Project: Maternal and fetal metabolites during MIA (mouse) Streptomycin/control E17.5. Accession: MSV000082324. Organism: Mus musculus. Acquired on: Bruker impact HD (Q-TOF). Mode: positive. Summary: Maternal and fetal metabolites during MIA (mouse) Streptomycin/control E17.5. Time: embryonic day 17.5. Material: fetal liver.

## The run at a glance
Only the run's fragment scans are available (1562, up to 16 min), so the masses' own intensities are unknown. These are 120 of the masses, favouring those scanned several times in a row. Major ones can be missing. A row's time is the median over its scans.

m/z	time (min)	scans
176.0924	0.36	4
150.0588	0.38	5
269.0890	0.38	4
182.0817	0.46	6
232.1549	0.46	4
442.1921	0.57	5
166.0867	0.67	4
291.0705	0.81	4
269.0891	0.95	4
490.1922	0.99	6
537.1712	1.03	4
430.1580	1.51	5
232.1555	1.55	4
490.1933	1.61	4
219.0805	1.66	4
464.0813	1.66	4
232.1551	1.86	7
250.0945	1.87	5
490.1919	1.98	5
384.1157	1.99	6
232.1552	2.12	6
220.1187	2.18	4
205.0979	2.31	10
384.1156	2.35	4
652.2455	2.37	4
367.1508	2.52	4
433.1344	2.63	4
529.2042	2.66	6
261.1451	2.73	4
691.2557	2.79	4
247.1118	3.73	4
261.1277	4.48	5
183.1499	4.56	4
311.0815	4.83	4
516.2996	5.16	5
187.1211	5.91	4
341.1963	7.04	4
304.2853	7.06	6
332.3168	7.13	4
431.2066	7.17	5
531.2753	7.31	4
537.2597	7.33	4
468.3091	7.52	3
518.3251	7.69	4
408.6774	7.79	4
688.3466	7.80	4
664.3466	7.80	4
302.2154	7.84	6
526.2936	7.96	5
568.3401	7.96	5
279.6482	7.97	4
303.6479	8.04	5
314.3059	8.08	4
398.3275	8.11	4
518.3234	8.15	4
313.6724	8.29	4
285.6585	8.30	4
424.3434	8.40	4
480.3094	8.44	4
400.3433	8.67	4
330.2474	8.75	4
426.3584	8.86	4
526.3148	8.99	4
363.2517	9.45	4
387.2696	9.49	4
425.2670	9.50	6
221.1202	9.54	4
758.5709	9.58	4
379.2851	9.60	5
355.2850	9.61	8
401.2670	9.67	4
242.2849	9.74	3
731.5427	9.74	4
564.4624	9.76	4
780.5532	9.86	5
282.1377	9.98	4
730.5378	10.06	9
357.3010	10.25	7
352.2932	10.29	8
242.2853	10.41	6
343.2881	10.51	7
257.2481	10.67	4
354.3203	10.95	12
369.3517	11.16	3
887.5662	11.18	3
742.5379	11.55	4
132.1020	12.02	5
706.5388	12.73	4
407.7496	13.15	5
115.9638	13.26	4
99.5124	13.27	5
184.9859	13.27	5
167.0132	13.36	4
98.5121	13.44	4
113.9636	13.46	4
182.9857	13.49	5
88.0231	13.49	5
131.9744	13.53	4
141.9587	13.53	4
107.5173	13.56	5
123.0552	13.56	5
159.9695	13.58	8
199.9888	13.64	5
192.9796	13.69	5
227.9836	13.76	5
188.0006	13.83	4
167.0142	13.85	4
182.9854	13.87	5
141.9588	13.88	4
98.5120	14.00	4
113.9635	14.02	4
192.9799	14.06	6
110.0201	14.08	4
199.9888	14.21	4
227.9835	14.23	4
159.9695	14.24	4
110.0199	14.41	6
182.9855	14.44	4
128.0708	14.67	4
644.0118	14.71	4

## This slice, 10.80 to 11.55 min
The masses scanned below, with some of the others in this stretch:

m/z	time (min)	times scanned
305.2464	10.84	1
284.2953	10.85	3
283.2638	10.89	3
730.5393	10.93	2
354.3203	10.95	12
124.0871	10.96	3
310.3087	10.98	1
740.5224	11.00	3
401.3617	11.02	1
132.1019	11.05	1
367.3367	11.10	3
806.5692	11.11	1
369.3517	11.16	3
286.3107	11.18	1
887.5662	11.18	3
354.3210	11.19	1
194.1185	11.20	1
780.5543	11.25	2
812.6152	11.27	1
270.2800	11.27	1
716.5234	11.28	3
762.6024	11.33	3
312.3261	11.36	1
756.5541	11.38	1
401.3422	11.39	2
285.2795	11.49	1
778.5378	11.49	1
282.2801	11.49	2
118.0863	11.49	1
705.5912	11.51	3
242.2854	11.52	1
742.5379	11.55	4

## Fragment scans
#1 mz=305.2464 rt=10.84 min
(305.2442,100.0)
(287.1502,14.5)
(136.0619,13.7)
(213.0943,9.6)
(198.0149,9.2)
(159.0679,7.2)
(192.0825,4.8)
Ion formula probably C18H34NaO2+. Another ion of the same compound would help confirm this.

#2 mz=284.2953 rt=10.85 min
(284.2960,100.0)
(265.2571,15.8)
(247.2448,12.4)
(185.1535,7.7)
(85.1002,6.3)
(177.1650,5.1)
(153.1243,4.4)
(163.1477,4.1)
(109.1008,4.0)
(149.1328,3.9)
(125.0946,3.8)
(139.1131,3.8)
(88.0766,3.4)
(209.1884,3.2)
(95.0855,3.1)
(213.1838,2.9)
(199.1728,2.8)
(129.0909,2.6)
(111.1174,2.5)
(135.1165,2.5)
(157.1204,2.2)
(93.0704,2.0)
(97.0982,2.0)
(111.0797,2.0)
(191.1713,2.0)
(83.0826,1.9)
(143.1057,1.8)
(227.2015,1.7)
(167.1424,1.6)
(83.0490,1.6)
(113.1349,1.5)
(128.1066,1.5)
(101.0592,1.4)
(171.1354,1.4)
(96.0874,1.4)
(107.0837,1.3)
Ion formula probably C18H38NO+. A better scan would help confirm this.

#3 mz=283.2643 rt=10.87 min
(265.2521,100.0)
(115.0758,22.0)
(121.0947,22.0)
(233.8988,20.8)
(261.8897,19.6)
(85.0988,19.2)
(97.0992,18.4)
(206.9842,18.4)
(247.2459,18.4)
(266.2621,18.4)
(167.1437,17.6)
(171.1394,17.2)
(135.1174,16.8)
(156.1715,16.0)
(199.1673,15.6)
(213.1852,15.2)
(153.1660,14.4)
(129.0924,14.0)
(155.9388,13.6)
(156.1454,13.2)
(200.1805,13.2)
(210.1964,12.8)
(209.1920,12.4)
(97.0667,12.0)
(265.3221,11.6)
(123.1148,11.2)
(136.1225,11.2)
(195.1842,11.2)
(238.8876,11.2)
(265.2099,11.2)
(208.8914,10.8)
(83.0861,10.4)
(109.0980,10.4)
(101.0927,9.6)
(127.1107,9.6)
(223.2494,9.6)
Ion formula probably C18H35O2+.

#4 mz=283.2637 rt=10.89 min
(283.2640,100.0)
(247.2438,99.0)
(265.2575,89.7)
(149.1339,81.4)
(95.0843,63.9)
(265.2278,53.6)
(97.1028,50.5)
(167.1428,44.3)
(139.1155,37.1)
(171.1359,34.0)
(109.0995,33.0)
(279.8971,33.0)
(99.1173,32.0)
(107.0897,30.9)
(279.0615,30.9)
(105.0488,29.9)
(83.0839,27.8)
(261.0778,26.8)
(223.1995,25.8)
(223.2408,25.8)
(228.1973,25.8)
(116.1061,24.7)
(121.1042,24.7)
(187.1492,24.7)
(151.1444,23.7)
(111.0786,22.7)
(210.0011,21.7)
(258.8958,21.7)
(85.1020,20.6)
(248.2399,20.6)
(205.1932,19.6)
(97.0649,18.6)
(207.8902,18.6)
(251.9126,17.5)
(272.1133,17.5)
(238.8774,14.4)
Ion formula C18H35O2+; adduct and structure open. Some main peaks are unassigned, so the spectrum may be mixed.

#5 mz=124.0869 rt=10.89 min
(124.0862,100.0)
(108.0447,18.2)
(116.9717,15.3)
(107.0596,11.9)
Likely formula C6H9N3 ([M+H]+, ion C6H10N3+).

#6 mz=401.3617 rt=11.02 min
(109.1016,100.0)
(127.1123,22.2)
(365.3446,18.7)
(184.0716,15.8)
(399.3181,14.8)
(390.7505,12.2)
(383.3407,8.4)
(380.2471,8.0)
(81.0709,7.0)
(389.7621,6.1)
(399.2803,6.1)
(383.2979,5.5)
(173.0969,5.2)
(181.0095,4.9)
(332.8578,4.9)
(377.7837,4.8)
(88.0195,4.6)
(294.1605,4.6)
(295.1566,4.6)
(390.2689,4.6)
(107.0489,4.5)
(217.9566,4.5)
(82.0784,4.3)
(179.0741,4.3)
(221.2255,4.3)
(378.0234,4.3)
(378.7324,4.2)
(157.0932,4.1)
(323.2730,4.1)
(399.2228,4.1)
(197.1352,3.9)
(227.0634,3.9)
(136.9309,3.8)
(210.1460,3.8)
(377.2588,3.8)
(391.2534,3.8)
Ion formula probably C24H49O4+. Confidence 0.53.
Assigned peaks: 127.1123 C8H15O+; 109.1016 C8H13+; 107.0489 C7H7O+; 81.0709 C6H9+

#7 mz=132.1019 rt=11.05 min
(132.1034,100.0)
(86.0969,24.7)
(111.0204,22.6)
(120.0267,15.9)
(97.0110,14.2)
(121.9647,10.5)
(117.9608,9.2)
Tentatively Leucine, CC(C)CC(N)C(=O)O or a related isomer (C6H13NO2, [M+H]+).

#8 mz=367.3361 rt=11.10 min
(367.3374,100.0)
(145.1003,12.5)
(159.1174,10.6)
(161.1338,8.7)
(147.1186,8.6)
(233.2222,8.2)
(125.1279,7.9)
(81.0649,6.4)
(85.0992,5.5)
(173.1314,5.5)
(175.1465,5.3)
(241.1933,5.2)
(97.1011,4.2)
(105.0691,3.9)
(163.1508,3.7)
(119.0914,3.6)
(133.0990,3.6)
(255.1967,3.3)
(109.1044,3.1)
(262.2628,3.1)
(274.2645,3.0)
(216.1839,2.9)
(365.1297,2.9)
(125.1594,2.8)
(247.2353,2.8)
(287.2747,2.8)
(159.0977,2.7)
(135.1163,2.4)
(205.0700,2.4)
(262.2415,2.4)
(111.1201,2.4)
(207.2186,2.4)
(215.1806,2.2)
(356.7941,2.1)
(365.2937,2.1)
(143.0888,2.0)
Ion formula probably C27H43+.

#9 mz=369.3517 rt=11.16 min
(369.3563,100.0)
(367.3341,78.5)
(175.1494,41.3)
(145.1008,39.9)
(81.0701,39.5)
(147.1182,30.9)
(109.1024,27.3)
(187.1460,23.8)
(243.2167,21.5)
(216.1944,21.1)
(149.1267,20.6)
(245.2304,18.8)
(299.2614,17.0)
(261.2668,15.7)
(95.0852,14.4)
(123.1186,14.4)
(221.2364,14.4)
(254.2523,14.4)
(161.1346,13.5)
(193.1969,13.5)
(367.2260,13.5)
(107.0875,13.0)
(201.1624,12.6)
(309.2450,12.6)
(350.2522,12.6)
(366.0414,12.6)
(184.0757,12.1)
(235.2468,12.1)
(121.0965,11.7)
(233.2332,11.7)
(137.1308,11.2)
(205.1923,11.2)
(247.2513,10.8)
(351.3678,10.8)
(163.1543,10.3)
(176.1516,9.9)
Fragments with one fitting formula: 145.1008 C11H13+, 95.0852 C7H11+, 81.0701 C6H9+.

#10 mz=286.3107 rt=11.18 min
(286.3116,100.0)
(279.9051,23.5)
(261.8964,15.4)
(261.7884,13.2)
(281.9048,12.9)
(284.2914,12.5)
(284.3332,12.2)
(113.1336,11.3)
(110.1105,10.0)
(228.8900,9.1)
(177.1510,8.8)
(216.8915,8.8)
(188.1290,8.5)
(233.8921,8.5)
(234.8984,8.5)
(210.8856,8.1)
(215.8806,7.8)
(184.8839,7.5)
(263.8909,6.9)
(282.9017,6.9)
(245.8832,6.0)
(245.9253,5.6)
Ion formula probably C18H40NO+. A better scan would help confirm this.

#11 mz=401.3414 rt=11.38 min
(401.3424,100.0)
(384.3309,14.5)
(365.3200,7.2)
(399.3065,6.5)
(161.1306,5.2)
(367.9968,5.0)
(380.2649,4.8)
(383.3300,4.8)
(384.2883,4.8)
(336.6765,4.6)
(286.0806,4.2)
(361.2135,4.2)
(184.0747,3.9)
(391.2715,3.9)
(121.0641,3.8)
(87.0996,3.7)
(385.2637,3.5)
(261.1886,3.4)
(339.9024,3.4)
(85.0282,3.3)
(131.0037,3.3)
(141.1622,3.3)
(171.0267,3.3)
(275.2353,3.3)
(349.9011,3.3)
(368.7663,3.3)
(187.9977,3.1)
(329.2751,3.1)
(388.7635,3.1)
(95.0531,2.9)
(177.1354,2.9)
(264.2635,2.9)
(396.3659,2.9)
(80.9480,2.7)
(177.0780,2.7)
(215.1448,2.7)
Ion formula probably C27H45O2+.

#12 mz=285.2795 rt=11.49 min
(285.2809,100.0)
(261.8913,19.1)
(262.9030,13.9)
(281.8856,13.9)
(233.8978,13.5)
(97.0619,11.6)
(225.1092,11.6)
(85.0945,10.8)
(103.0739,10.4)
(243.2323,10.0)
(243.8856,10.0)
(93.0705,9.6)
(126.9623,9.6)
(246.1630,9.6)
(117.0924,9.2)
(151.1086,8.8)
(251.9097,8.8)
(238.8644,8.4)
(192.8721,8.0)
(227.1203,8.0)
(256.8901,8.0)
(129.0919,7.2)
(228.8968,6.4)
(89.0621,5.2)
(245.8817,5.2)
Ion formula probably C18H37O2+. A better scan would help confirm this.

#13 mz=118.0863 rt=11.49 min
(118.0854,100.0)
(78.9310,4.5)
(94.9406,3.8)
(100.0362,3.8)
Ion formula C5H12NO2+; adduct and structure open.

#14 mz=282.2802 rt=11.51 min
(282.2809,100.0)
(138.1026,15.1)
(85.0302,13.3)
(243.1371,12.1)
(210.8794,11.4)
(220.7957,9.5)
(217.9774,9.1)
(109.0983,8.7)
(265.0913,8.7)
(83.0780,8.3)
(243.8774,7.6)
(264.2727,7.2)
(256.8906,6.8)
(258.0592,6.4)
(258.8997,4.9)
Ion formula probably C18H36NO+. A better scan would help confirm this.

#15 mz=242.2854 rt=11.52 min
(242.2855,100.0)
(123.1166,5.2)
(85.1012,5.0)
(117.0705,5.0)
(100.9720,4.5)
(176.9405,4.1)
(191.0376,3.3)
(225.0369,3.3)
Ion formula probably C16H36N+. A better scan would help confirm this.

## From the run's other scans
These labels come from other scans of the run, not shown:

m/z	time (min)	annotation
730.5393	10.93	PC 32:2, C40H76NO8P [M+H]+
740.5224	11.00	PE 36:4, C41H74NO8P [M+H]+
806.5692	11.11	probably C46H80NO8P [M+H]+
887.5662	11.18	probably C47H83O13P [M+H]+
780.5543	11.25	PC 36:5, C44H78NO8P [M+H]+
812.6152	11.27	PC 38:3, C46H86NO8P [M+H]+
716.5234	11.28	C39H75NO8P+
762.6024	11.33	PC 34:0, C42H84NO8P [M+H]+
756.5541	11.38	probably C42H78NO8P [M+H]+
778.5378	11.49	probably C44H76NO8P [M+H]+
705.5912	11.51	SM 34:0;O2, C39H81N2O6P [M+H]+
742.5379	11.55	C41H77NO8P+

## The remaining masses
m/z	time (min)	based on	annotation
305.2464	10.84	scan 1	tentatively C18H34NaO2+
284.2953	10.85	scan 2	tentatively C18H38NO+
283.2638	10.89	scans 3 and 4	tentatively C18H35O2+
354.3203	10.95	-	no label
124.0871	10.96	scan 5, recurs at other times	probably C6H9N3 [M+H]+ (perhaps background, or a peak's tail)
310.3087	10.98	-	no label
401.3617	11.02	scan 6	tentatively C24H49O4+
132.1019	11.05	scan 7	tentatively Leucine or an isomer, C6H13NO2 [M+H]+
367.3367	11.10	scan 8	tentatively C27H43+
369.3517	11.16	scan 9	no label
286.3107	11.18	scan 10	tentatively C18H40NO+
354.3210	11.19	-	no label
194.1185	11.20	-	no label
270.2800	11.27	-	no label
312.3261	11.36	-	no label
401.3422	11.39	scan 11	tentatively C27H45O2+
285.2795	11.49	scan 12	tentatively C18H37O2+
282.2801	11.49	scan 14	tentatively C18H36NO+
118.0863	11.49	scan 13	probably C5H12NO2+
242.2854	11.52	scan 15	tentatively C16H36N+